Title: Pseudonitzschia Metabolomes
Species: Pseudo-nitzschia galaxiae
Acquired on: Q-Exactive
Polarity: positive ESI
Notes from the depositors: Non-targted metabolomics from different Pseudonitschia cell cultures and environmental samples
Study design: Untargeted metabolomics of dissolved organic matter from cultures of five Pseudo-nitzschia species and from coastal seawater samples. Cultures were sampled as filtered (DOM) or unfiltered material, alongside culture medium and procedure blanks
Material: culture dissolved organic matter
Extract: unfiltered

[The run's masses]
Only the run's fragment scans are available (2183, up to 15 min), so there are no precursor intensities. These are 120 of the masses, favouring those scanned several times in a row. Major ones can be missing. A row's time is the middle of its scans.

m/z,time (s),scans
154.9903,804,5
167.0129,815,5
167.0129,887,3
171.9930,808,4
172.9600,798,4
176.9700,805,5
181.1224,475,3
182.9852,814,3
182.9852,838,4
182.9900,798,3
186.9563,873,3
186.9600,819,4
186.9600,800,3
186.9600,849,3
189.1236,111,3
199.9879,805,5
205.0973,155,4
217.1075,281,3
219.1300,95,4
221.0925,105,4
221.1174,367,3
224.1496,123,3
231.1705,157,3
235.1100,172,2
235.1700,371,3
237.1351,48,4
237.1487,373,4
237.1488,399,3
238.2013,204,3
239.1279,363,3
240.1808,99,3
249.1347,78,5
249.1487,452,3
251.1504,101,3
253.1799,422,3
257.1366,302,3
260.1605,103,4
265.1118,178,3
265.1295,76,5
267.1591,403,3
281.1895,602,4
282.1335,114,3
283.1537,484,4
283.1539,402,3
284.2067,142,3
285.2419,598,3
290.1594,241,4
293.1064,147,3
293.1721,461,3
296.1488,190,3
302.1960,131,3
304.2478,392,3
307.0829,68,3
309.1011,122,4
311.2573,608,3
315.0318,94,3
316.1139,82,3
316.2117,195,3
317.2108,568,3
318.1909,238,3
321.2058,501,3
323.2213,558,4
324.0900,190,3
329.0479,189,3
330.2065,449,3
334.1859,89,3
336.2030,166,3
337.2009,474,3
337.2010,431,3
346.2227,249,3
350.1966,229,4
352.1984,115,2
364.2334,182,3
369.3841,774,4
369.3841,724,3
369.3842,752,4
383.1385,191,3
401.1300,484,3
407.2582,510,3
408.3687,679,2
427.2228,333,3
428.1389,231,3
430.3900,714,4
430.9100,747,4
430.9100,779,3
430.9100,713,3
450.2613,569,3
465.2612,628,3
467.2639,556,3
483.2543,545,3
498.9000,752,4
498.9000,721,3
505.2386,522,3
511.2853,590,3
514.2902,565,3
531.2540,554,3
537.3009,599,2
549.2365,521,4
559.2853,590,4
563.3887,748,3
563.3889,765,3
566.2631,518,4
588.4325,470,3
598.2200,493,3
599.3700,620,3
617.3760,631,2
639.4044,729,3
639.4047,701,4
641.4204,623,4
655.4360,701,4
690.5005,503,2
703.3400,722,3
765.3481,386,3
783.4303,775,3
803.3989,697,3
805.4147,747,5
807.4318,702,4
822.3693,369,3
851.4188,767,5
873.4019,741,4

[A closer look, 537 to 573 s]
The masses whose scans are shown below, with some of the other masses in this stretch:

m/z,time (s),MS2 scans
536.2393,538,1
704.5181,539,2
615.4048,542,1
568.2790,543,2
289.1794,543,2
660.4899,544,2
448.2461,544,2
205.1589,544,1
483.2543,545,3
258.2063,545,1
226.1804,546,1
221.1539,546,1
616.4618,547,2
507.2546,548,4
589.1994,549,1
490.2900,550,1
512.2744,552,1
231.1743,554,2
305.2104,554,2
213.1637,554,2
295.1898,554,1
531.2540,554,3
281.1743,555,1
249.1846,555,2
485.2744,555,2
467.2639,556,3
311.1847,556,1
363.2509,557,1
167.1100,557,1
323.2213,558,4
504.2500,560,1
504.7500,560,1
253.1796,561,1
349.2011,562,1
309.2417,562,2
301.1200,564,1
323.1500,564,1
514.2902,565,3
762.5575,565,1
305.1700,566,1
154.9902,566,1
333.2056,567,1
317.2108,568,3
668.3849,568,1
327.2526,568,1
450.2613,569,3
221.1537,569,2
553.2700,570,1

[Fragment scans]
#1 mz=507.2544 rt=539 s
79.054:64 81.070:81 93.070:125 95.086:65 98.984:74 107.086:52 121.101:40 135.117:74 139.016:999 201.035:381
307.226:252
Fragments with one fitting formula: 135.117 C10H15+, 107.086 C8H11+, 95.086 C7H11+, 93.070 C7H9+, 81.070 C6H9+, 79.054 C6H7+.

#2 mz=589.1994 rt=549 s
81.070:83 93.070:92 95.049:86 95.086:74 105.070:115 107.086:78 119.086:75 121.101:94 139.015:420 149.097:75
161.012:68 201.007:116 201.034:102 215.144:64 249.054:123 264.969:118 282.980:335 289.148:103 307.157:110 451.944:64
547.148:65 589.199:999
Fragments with one fitting formula: 121.101 C9H13+, 119.086 C9H11+, 107.086 C8H11+, 105.070 C8H9+, 95.086 C7H11+, 95.049 C6H7O+, 93.070 C7H9+, 81.070 C6H9+.

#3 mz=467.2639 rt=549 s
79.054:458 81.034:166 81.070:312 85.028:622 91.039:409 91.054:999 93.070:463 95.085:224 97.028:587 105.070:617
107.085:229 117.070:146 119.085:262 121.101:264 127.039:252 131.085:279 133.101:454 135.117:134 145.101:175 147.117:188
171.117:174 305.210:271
Probably MGMG 16:4, C25H40O9, as [M+H-H2O]+.
Peaks:
171.117: C13H15+
147.117: C11H15+
145.101: C11H13+
135.117: C10H15+
133.101: C10H13+
131.085: C10H11+
127.039: C6H7O3+
121.101: C9H13+
119.085: C9H11+
117.070: C9H9+
107.085: C8H11+
105.070: C8H9+
97.028: C5H5O2+
95.085: C7H11+
93.070: C7H9+
91.054: C7H7+
91.039: C3H7O3+
85.028: C4H5O2+
81.070: C6H9+
81.034: C5H5O+
79.054: C6H7+

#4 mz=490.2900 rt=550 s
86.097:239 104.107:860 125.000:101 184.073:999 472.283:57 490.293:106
Ranked ion formulas (unconfirmed): C22H46NNaO7P+ 0.82. The first would be C22H46NO7P as [M+Na]+. If C22H46NNaO7P+: fragments: 104.107 C5H14NO+, 86.097 C5H12N+.

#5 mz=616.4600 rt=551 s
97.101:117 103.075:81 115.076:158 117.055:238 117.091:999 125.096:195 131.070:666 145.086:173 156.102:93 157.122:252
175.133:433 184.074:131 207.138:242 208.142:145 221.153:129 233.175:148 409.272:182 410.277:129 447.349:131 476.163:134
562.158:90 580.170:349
Fragments with one fitting formula: 157.122 C9H17O2+, 156.102 C8H14NO2+, 145.086 C7H13O3+, 131.070 C6H11O3+, 125.096 C8H13O+, 117.091 C6H13O2+, 117.055 C5H9O3+, 115.076 C6H11O2+, 103.075 C5H11O2+, 97.101 C7H13+. Ranked ion formulas (unconfirmed): C34H66NO6S+ 0.12.

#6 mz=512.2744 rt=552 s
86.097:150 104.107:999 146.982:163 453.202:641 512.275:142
Tentatively the lipid LPC 16:3 (C24H44NO7P, [M+Na]+).
Peaks:
512.275: C24H44NNaO7P+ (precursor)
453.202: C21H35NaO7P+ (loss of C3H9N)
146.982: C2H5NaO4P+
104.107: C5H14NO+
86.097: C5H12N+

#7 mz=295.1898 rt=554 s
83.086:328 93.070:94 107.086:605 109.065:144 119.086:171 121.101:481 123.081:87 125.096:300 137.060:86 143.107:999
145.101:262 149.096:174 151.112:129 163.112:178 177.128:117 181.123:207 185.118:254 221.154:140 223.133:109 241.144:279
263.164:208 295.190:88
Tentative composition C17H27O4+. This scan alone may not settle the call.
Peaks:
295.190: C17H27O4+ (precursor)
263.164: C16H23O3+ (loss of CH4O)
241.144: C13H21O4+ (loss of C4H6)
223.133: C13H19O3+ (loss of C4H8O)
221.154: C14H21O2+ (loss of C3H6O2)
185.118: C10H17O3+
181.123: C11H17O2+
177.128: C12H17O+
163.112: C11H15O+
151.112: C10H15O+
149.096: C10H13O+
145.101: C11H13+
143.107: C8H15O2+
137.060: C8H9O2+
125.096: C8H13O+
123.081: C8H11O+
121.101: C9H13+
119.086: C9H11+
109.065: C7H9O+
107.086: C8H11+
93.070: C7H9+
83.086: C6H11+

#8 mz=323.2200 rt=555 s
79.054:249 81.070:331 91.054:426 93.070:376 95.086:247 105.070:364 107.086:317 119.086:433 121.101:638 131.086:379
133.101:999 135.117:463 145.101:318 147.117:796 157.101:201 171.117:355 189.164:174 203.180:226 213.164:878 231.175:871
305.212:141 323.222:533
Fragments with one fitting formula: 147.117 C11H15+, 145.101 C11H13+, 135.117 C10H15+, 133.101 C10H13+, 131.086 C10H11+, 121.101 C9H13+, 119.086 C9H11+, 107.086 C8H11+, 105.070 C8H9+, 95.086 C7H11+, 93.070 C7H9+, 91.054 C7H7+, 81.070 C6H9+, 79.054 C6H7+. Commonly read as 91.054 (benzyl or tropylium), though other structures fit.

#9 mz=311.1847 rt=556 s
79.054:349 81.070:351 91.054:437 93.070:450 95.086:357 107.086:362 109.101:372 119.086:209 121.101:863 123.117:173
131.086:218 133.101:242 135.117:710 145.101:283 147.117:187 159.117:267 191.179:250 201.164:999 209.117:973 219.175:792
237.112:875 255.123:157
C17H27O5+; most likely C17H26O5 as [M+H]+. No structure assigned.
Peaks:
255.123: C13H19O5+ (loss of C4H8)
237.112: C13H17O4+ (loss of C4H10O)
219.175: C15H23O+ (loss of C2H4O4)
209.117: C12H17O3+
201.164: C15H21+
191.179: C14H23+
159.117: C12H15+
147.117: C11H15+
145.101: C11H13+
135.117: C10H15+
133.101: C10H13+
131.086: C10H11+
123.117: C9H15+
121.101: C9H13+
119.086: C9H11+
109.101: C8H13+
107.086: C8H11+
95.086: C7H11+
93.070: C7H9+
91.054: C7H7+
81.070: C6H9+
79.054: C6H7+

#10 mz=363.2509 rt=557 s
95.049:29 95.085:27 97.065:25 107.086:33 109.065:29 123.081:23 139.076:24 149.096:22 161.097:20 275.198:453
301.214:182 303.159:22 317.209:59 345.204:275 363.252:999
C20H36NaO4+; most likely C20H36O4 as [M+Na]+. No structure assigned.
Peaks:
363.252: C20H36NaO4+ (precursor)
317.209: C18H30NaO3+ (loss of C2H6O)
301.214: C18H30NaO2+ (loss of C2H6O2)
275.198: C16H28NaO2+ (loss of C4H8O2)
161.097: C11H13O+
149.096: C10H13O+
139.076: C8H11O2+
123.081: C8H11O+
109.065: C7H9O+
107.086: C8H11+
97.065: C6H9O+
95.085: C7H11+
95.049: C6H7O+

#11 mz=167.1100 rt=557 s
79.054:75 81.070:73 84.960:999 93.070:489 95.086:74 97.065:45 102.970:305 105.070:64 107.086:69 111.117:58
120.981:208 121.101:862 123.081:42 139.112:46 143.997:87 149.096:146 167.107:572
No confident match or formula.

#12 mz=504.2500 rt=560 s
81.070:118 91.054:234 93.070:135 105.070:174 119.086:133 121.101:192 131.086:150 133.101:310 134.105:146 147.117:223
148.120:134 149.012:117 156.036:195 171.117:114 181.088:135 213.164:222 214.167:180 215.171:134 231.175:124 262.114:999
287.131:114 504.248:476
Fragments with one fitting formula: 171.117 C13H15+, 147.117 C11H15+, 133.101 C10H13+, 131.086 C10H11+, 121.101 C9H13+, 119.086 C9H11+, 105.070 C8H9+, 93.070 C7H9+, 91.054 C7H7+, 81.070 C6H9+. Commonly read as 91.054 (benzyl or tropylium), though other structures fit.

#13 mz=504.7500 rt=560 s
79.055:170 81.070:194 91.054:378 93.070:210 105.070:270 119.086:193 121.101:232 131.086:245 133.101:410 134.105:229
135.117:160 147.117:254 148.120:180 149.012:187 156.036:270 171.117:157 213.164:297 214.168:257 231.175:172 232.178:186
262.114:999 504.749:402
Fragments with one fitting formula: 171.117 C13H15+, 147.117 C11H15+, 135.117 C10H15+, 133.101 C10H13+, 131.086 C10H11+, 121.101 C9H13+, 119.086 C9H11+, 105.070 C8H9+, 93.070 C7H9+, 91.054 C7H7+, 81.070 C6H9+, 79.055 C6H7+. Commonly read as 91.054 (benzyl or tropylium), though other structures fit.

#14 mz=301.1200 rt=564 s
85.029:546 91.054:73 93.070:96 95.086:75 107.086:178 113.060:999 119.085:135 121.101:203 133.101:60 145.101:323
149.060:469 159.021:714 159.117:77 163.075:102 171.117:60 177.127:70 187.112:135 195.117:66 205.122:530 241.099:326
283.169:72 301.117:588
Precursor loses C2H4O2 to 241.099. Fragments with one fitting formula: 171.117 C13H15+, 159.117 C12H15+, 145.101 C11H13+, 133.101 C10H13+, 121.101 C9H13+, 119.085 C9H11+, 113.060 C6H9O2+, 107.086 C8H11+, 95.086 C7H11+, 93.070 C7H9+, 91.054 C7H7+, 85.029 C4H5O2+. Ranked ion formulas (unconfirmed): C14H22O5P+ 0.49; C15H22ClO4+ 0.08.

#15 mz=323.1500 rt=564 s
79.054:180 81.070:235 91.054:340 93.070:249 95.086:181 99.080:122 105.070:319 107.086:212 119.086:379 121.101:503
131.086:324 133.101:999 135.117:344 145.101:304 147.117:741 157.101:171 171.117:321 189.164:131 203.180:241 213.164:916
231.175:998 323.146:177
Tentative composition C17H23O6+. This scan alone may not settle the call.
Peaks:
323.146: C17H23O6+ (precursor)
189.164: C14H21+
171.117: C13H15+
157.101: C12H13+
147.117: C11H15+
145.101: C11H13+
135.117: C10H15+
133.101: C10H13+
131.086: C10H11+
121.101: C9H13+
119.086: C9H11+
107.086: C8H11+
105.070: C8H9+
99.080: C6H11O+
95.086: C7H11+
93.070: C7H9+
91.054: C7H7+
81.070: C6H9+
79.054: C6H7+

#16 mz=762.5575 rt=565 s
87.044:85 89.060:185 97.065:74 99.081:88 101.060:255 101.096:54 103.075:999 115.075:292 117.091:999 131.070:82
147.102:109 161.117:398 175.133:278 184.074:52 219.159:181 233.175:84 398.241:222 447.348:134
Fragments with one fitting formula: 161.117 C8H17O3+, 147.102 C7H15O3+, 131.070 C6H11O3+, 117.091 C6H13O2+, 115.075 C6H11O2+, 103.075 C5H11O2+, 101.096 C6H13O+, 101.060 C5H9O2+, 99.081 C6H11O+, 97.065 C6H9O+, 89.060 C4H9O2+, 87.044 C4H7O2+. Commonly read as 89.060 (polyethylene glycol unit), though other structures fit.

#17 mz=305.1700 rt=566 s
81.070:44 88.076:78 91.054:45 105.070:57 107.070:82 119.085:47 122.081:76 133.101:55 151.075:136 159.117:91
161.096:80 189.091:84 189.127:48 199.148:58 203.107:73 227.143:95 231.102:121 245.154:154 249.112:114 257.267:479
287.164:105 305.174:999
Fragments with one fitting formula: 159.117 C12H15+, 133.101 C10H13+, 122.081 C4H12NO3+, 107.070 C4H11O3+, 105.070 C8H9+, 91.054 C7H7+, 88.076 C4H10NO+, 81.070 C6H9+.

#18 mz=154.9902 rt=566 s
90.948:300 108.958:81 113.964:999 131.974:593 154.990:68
Reads as iron adduct ion (FeC4H7N2O+).

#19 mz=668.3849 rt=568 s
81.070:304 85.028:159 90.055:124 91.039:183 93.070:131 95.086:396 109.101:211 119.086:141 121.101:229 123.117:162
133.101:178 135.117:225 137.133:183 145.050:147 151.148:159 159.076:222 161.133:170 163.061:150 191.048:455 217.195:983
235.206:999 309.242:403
Tentative composition C31H58NO14+.
Peaks:
309.242: C19H33O3+
235.206: C16H27O+
217.195: C16H25+
163.061: C6H11O5+
161.133: C12H17+
151.148: C11H19+
145.050: C6H9O4+
137.133: C10H17+
135.117: C10H15+
133.101: C10H13+
123.117: C9H15+
121.101: C9H13+
119.086: C9H11+
109.101: C8H13+
95.086: C7H11+
93.070: C7H9+
91.039: C3H7O3+
85.028: C4H5O2+
81.070: C6H9+

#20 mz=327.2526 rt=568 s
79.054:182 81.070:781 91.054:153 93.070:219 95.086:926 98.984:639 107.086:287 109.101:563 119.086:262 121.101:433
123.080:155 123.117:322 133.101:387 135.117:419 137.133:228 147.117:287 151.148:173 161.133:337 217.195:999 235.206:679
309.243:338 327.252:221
Tentatively the lipid MG 16:2 (C19H34O4, [M+H]+).
Peaks:
327.252: C19H35O4+ (precursor)
309.243: C19H33O3+ (loss of H2O)
235.206: C16H27O+ (loss of C3H8O3)
217.195: C16H25+
161.133: C12H17+
151.148: C11H19+
147.117: C11H15+
137.133: C10H17+
135.117: C10H15+
133.101: C10H13+
123.117: C9H15+
123.080: C8H11O+
121.101: C9H13+
119.086: C9H11+
109.101: C8H13+
107.086: C8H11+
95.086: C7H11+
93.070: C7H9+
91.054: C7H7+
81.070: C6H9+
79.054: C6H7+

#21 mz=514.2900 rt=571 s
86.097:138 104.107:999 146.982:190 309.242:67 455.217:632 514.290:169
Lipid LPC 16:2 (C24H46NO7P, [M+Na]+); chains and positions are not fixed.
Peaks:
514.290: C24H46NNaO7P+ (precursor)
455.217: C21H37NaO7P+ (loss of C3H9N)
309.242: C19H33O3+
146.982: C2H5NaO4P+
104.107: C5H14NO+
86.097: C5H12N+

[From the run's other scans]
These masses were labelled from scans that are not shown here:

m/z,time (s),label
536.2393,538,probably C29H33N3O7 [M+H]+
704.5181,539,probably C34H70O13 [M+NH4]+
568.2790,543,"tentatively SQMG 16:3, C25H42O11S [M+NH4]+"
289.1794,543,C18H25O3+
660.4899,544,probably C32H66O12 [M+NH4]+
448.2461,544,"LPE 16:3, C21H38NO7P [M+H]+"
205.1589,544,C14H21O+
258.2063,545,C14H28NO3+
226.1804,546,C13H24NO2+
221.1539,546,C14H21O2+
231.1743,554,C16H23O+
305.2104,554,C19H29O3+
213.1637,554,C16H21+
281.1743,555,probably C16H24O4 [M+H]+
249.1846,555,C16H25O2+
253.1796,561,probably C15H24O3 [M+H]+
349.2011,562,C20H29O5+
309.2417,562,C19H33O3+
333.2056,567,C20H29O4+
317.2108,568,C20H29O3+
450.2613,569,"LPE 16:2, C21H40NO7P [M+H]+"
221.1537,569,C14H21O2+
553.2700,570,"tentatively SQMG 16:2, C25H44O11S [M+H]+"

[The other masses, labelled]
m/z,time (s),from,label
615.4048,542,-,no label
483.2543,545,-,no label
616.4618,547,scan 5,no label
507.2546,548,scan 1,no label
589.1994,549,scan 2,no label
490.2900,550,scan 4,no label
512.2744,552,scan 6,"tentatively LPC 16:3, C24H44NO7P [M+Na]+"
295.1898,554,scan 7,tentatively C17H27O4+
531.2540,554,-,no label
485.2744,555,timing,probably [M+H]+ of the molecule that gives 467.2639 (likely MGMG 16:4)
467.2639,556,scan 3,"likely MGMG 16:4, C25H40O9 [M+H-H2O]+"
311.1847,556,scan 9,probably C17H26O5 [M+H]+
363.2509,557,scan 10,probably C20H36O4 [M+Na]+
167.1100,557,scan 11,no label
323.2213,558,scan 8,no label
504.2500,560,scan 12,no label
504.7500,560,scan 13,no label
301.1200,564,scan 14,no label
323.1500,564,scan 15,tentatively C17H23O6+
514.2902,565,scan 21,"LPC 16:2, C24H46NO7P [M+Na]+"
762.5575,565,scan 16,no label
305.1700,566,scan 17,no label
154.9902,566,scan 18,probably an iron adduct ion
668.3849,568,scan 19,tentatively C31H58NO14+
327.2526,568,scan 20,"tentatively MG 16:2, C19H34O4 [M+H]+"

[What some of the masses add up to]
- At 556 s, 2 masses probably come from one molecule, likely MGMG 16:4 (C25H40O9): 467.2639 [M+H-H2O]+ and 485.2744 [M+H]+.